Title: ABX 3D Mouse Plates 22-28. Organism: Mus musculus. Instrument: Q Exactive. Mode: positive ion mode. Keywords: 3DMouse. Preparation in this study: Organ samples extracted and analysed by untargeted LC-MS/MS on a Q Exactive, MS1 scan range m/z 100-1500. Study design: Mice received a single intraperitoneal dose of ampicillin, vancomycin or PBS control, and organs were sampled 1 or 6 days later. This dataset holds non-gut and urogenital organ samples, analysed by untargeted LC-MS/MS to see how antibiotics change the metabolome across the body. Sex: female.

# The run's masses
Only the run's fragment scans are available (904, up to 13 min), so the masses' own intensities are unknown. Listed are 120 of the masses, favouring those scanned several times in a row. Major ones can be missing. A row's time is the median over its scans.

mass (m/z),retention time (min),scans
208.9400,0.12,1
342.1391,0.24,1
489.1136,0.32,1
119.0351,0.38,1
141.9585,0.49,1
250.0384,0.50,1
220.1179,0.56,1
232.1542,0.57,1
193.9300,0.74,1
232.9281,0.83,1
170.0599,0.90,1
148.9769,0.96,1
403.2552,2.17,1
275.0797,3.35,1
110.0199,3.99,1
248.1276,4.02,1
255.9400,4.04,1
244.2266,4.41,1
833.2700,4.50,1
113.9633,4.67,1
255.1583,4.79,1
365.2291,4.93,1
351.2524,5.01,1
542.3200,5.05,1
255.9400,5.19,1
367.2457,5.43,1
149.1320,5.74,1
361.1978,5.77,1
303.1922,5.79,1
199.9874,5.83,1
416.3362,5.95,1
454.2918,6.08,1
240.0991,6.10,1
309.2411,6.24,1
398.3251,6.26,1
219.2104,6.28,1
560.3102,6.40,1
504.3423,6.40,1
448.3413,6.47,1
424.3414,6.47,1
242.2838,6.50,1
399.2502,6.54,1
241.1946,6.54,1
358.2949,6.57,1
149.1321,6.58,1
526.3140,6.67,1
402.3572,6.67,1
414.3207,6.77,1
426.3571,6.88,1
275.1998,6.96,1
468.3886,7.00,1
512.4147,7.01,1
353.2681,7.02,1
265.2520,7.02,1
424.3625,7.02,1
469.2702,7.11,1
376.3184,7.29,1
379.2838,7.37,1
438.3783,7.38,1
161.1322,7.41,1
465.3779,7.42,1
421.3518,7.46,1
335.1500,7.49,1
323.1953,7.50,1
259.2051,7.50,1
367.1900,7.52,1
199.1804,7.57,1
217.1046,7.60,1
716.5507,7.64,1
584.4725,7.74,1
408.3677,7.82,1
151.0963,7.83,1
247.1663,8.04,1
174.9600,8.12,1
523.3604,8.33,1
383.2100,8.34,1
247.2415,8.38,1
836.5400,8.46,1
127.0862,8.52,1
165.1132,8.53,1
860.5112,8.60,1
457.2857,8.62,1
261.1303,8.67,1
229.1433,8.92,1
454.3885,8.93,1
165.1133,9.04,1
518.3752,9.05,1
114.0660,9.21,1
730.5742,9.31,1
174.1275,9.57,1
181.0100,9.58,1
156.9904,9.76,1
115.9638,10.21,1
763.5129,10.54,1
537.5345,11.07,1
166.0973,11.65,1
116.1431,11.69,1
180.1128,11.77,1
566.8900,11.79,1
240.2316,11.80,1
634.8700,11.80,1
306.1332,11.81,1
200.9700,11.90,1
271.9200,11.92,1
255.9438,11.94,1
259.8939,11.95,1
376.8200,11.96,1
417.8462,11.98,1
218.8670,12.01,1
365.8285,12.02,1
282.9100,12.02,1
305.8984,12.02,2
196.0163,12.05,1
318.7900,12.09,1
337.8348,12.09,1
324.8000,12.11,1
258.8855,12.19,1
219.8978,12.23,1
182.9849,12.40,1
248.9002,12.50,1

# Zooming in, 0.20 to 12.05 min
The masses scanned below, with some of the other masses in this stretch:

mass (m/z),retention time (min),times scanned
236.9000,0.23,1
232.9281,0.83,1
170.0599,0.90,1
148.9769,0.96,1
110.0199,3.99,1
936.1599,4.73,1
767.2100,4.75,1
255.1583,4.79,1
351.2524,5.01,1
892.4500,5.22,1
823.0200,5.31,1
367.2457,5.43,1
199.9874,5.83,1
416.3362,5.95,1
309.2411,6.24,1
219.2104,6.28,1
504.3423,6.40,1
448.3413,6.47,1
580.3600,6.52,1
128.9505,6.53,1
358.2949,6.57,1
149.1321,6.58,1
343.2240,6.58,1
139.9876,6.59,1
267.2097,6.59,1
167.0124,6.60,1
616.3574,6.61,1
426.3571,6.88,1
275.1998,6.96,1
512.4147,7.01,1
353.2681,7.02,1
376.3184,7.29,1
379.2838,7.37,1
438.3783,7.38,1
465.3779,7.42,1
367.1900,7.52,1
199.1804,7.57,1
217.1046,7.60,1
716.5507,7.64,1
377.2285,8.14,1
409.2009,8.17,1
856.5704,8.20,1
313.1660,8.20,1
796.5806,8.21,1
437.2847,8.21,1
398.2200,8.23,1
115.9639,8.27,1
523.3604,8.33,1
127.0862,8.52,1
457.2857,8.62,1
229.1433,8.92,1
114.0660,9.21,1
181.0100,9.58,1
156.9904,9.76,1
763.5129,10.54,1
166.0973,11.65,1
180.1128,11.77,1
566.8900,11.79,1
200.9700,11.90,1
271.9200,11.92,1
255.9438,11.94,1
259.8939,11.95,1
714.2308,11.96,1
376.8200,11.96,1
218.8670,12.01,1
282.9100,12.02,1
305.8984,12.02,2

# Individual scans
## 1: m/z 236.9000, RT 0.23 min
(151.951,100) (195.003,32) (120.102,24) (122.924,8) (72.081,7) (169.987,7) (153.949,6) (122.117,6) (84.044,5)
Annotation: No formula scored well. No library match.

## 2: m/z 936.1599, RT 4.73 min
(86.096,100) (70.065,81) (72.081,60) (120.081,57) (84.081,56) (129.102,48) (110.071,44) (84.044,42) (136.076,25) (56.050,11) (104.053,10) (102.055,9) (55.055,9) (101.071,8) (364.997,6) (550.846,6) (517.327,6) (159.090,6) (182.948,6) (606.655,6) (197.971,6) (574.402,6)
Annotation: Fragments with one fitting formula: 136.076 C8H10NO+, 120.081 C8H10N+, 110.071 C5H8N3+, 102.055 C4H8NO2+, 101.071 C4H9N2O+, 86.096 C5H12N+, 84.081 C5H10N+, 84.044 C4H6NO+, 72.081 C4H10N+, 70.065 C4H8N+, 56.050 C3H6N+, 55.055 C4H7+. Commonly read as 136.076 (tyrosine immonium), 120.081 (phenylalanine immonium), 110.071 (histidine immonium), though other structures fit. No formula scored well. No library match.

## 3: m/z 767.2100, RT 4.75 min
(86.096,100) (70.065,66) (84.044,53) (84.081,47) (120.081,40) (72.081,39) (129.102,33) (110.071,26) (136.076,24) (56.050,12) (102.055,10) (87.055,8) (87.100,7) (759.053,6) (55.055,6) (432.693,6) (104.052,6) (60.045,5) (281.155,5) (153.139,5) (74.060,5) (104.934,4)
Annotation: Fragments with one fitting formula: 136.076 C8H10NO+, 129.102 C6H13N2O+, 120.081 C8H10N+, 110.071 C5H8N3+, 102.055 C4H8NO2+, 87.055 C3H7N2O+, 86.096 C5H12N+, 84.081 C5H10N+, 84.044 C4H6NO+, 72.081 C4H10N+, 70.065 C4H8N+, 60.045 C2H6NO+, 56.050 C3H6N+, 55.055 C4H7+. Commonly read as 136.076 (tyrosine immonium), 120.081 (phenylalanine immonium), 110.071 (histidine immonium), though other structures fit. No formula scored well. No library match.

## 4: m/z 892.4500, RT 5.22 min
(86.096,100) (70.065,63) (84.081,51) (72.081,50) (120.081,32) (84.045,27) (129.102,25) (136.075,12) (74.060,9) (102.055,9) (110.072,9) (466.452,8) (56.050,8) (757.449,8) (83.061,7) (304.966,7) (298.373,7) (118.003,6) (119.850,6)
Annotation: Fragments with one fitting formula: 136.075 C8H10NO+, 129.102 C6H13N2O+, 120.081 C8H10N+, 102.055 C4H8NO2+, 86.096 C5H12N+, 84.081 C5H10N+, 84.045 C4H6NO+, 83.061 C4H7N2+, 74.060 C3H8NO+, 72.081 C4H10N+, 70.065 C4H8N+, 56.050 C3H6N+. Commonly read as 120.081 (phenylalanine immonium), 86.096 (leucine or isoleucine immonium), 84.081 (lysine or pipecolate immonium), though other structures fit. No formula scored well. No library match.

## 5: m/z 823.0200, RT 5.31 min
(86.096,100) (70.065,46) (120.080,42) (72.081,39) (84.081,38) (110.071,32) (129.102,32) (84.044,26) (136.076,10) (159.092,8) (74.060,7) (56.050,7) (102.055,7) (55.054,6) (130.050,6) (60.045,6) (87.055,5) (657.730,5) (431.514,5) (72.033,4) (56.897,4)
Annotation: Fragments with one fitting formula: 159.092 C10H11N2+, 136.076 C8H10NO+, 130.050 C5H8NO3+, 129.102 C6H13N2O+, 120.080 C8H10N+, 110.071 C5H8N3+, 102.055 C4H8NO2+, 87.055 C3H7N2O+, 86.096 C5H12N+, 84.081 C5H10N+, 84.044 C4H6NO+, 74.060 C3H8NO+, 72.081 C4H10N+, 70.065 C4H8N+, 60.045 C2H6NO+, 56.050 C3H6N+, 55.054 C4H7+. Commonly read as 120.080 (phenylalanine immonium), 110.071 (histidine immonium), 86.096 (leucine or isoleucine immonium), though other structures fit. No formula scored well. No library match.

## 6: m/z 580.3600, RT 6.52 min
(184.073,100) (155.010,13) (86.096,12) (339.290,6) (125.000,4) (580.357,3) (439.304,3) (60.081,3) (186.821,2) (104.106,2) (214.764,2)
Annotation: Ion C28H55NO9P+, likely [M+H]+ of C28H54NO9P; structure open. (p = 0.91). Likely class: Glycerophospholipids.
Peak formulas, by exact mass: m/z 86.096 C5H12N+ | m/z 125.000 C2H6O4P+ | m/z 155.010 C3H8O5P+ | m/z 184.073 C5H15NO4P+ | m/z 339.290 C21H39O3+ | m/z 580.357 precursor

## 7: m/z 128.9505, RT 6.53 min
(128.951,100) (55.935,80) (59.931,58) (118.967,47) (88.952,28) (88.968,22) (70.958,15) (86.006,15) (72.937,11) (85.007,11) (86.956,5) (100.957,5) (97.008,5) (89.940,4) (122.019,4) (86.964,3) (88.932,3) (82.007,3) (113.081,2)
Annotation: Likely inorganic or metal-containing ion. (p = 0.80)

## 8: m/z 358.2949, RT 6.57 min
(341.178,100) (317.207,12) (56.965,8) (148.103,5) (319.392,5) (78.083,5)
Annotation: Composition C20H40NO4+; not identified further. This scan alone may not settle the call. Some main peaks are unassigned, so the spectrum may be mixed.

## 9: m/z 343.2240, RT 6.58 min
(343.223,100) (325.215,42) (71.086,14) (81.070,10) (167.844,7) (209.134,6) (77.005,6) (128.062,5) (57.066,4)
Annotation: Ion formula probably C20H32NaO3+. (p = 0.86).
Peak formulas, by exact mass: m/z 71.086 C5H11+ | m/z 81.070 C6H9+ | m/z 128.062 C10H8+• | m/z 325.215 C20H30NaO2+ (loss of H2O) | m/z 343.223 precursor

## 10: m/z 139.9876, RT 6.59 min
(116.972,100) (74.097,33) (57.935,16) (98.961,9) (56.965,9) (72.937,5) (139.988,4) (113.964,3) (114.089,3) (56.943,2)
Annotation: Likely inorganic or metal-containing ion. (p = 0.80)

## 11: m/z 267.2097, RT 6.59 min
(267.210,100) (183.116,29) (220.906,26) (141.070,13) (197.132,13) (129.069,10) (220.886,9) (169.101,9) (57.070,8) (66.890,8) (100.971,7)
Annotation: Ion formula probably C20H27+. (p = 0.57).
Peak formulas, by exact mass: m/z 57.070 C4H9+ | m/z 129.069 C10H9+ | m/z 141.070 C11H9+ | m/z 169.101 C13H13+ (loss of C7H14) | m/z 183.116 C14H15+ (loss of C6H12) | m/z 197.132 C15H17+ (loss of C5H10) | m/z 267.210 precursor

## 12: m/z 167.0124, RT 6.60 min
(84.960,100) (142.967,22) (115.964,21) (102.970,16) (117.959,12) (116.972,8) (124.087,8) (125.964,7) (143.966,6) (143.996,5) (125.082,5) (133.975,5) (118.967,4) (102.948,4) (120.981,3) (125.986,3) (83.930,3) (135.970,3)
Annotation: Likely inorganic or metal-containing ion. (p = 0.80)

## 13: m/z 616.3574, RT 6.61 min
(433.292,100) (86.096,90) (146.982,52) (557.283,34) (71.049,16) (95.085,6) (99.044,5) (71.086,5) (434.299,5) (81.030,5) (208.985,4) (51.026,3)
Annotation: A weak lead: PC 21:1;O, C29H56NO9P, [M+Na]+. (p = 0.59).
Peak formulas, by exact mass: m/z 71.049 C4H7O+ | m/z 71.086 C5H11+ | m/z 86.096 C5H12N+ | m/z 95.085 C7H11+ | m/z 99.044 C5H7O2+ | m/z 146.982 C2H5NaO4P+ | m/z 433.292 C24H42NaO5+ | m/z 434.299 C20H46NNaO5P+ | m/z 557.283 C26H47NaO9P+ (loss of C3H9N)

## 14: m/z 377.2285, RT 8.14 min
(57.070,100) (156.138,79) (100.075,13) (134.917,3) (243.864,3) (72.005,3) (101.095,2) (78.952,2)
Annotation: Fragments with one fitting formula: 156.138 C9H18NO+, 100.075 C5H10NO+, 57.070 C4H9+. Ranked ion formulas (unconfirmed): C17H33N2O7+, score 0.11. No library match.

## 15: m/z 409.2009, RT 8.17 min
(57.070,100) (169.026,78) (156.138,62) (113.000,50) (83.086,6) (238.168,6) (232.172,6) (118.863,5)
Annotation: [M+H]+ of C18H36N2O2S3; best candidate, uncertain: S-(dibutylcarbamoyldisulfanyl) N,N-dibutylcarbamothioate, CCCCN(CCCC)C(=O)SSSC(=O)N(CCCC)CCCC. This scan alone may not settle the call. (p = 0.60).
Candidates for C18H36N2O2S3 [M+H]+, with the chance of each: S-(dibutylcarbamoyldisulfanyl) N,N-dibutylcarbamothioate, CCCCN(CCCC)C(=O)SSSC(=O)N(CCCC)CCCC (60%) | none of these (40%)
Peak formulas, by exact mass: m/z 57.070 C4H9+ | m/z 83.086 C6H11+ | m/z 156.138 C9H18NO+ | m/z 232.172 C12H26NOS+

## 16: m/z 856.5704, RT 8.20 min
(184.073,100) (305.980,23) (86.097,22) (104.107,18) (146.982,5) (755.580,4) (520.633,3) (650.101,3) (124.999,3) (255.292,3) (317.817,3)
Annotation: Ion formula probably C48H82NNaO8P+. The selected precursor is its M+2 isotope peak. (p = 0.60)

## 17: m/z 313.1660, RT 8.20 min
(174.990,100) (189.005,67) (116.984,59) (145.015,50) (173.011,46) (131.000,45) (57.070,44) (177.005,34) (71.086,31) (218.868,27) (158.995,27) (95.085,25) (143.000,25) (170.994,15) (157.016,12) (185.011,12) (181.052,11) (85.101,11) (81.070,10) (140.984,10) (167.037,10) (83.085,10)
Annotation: Fragments with one fitting formula: 95.085 C7H11+, 85.101 C6H13+, 83.085 C6H11+, 81.070 C6H9+, 71.086 C5H11+, 57.070 C4H9+. No formula scored well. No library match.

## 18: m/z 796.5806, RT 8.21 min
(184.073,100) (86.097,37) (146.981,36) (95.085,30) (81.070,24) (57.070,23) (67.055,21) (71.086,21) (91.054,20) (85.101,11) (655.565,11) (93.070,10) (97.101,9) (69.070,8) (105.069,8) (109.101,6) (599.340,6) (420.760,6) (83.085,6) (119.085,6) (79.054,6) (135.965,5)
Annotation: Ion formula probably C45H83NO8P+. This scan alone may not settle the call. (p = 0.81).
Peak formulas, by exact mass: m/z 57.070 C4H9+ | m/z 67.055 C5H7+ | m/z 69.070 C5H9+ | m/z 71.086 C5H11+ | m/z 79.054 C6H7+ | m/z 81.070 C6H9+ | m/z 83.085 C6H11+ | m/z 85.101 C6H13+ | m/z 86.097 C5H12N+ | m/z 91.054 C7H7+ | m/z 93.070 C7H9+ | m/z 95.085 C7H11+ | m/z 97.101 C7H13+ | m/z 105.069 C8H9+ | m/z 109.101 C8H13+ | m/z 119.085 C9H11+ | m/z 184.073 C5H15NO4P+ | m/z 655.565 C43H75O4+

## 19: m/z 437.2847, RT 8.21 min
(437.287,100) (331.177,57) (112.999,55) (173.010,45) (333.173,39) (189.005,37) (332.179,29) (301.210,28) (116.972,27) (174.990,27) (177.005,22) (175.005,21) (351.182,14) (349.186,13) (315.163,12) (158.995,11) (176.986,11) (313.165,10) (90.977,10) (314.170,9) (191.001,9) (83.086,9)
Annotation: Fragments with one fitting formula: 83.086 C6H11+. No formula scored well. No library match.

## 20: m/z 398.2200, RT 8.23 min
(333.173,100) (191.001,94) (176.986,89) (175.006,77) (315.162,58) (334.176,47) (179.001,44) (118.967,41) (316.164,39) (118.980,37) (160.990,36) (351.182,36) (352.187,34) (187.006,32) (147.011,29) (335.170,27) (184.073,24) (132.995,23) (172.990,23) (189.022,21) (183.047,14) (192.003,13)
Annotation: Ranked ion formulas (unconfirmed): C17H36NO7S+, score 0.16. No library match.

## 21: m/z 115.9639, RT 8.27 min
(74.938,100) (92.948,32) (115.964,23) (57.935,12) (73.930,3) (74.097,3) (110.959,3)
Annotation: Likely inorganic or metal-containing ion. (p = 0.80)

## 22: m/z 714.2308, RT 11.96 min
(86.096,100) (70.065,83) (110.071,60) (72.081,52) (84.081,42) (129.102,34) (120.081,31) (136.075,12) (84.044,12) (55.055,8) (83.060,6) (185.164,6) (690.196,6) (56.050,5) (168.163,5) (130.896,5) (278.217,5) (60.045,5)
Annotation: Fragments with one fitting formula: 136.075 C8H10NO+, 129.102 C6H13N2O+, 120.081 C8H10N+, 110.071 C5H8N3+, 86.096 C5H12N+, 84.081 C5H10N+, 84.044 C4H6NO+, 83.060 C4H7N2+, 72.081 C4H10N+, 70.065 C4H8N+, 56.050 C3H6N+, 55.055 C4H7+. Commonly read as 120.081 (phenylalanine immonium), 110.071 (histidine immonium), 86.096 (leucine or isoleucine immonium), though other structures fit. Ranked ion formulas (unconfirmed): C26H36N9O15+, score 0.11. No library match.

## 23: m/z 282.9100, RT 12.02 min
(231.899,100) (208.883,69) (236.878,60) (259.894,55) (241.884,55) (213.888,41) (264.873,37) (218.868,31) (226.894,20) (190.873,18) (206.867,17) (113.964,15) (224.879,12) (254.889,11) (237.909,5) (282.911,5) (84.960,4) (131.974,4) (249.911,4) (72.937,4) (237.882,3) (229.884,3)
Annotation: Likely inorganic or metal-containing ion. (p = 0.80)

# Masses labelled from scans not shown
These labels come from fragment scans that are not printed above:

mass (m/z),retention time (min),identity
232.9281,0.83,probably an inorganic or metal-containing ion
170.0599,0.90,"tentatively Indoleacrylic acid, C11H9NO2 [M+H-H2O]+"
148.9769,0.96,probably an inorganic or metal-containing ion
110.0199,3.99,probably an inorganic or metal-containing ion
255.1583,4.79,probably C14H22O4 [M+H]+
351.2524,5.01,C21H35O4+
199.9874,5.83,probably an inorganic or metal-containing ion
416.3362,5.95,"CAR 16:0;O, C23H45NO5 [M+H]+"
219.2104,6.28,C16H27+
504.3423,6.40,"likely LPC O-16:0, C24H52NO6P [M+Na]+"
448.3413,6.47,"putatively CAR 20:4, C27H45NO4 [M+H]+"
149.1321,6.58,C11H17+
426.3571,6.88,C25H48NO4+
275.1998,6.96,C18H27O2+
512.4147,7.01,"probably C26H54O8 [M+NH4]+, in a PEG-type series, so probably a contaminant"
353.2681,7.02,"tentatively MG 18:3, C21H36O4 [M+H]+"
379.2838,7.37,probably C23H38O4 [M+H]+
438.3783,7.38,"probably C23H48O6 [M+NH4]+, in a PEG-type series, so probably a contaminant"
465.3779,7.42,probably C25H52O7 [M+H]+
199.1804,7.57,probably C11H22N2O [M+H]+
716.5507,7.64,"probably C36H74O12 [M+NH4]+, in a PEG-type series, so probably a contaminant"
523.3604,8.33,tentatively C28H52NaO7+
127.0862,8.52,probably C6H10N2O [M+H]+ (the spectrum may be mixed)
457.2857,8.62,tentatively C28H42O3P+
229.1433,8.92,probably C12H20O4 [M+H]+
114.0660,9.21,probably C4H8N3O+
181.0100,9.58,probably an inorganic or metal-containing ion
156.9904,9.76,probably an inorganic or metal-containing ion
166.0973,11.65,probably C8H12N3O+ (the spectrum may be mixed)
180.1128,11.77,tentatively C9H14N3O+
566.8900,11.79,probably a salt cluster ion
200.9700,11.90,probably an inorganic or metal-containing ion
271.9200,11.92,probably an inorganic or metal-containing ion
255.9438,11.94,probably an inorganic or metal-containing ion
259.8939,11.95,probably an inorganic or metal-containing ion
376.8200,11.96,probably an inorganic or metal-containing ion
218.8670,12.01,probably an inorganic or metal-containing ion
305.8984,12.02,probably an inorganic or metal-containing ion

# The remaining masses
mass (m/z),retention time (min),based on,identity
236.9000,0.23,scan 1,unknown
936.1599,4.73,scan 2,unknown
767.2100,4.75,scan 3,unknown
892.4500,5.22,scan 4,unknown
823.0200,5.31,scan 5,unknown
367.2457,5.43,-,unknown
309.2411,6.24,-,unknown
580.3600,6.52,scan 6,probably C28H54NO9P [M+H]+
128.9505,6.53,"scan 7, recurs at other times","probably an inorganic or metal-containing ion (perhaps background, or a peak's tail)"
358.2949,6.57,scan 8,probably C20H40NO4+ (the spectrum may be mixed)
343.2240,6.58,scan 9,tentatively C20H32NaO3+
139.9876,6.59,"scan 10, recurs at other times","probably an inorganic or metal-containing ion (perhaps background, or a peak's tail)"
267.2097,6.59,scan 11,tentatively C20H27+
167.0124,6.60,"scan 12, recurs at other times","probably an inorganic or metal-containing ion (perhaps background, or a peak's tail)"
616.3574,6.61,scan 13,"tentatively PC 21:1;O, C29H56NO9P [M+Na]+"
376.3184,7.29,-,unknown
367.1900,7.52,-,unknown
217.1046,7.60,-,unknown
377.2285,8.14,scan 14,unknown
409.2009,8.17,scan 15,"tentatively S-(dibutylcarbamoyldisulfanyl) N,N-dibutylcarbamothioate, C18H36N2O2S3 [M+H]+, usually a lab contaminant"
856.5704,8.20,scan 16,perhaps an isotope peak of C48H82NNaO8P+
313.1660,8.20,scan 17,unknown
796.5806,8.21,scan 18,tentatively C45H83NO8P+
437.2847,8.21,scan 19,unknown
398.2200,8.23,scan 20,unknown
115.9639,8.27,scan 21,probably an inorganic or metal-containing ion
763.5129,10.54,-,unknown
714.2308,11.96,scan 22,unknown
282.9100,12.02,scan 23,probably an inorganic or metal-containing ion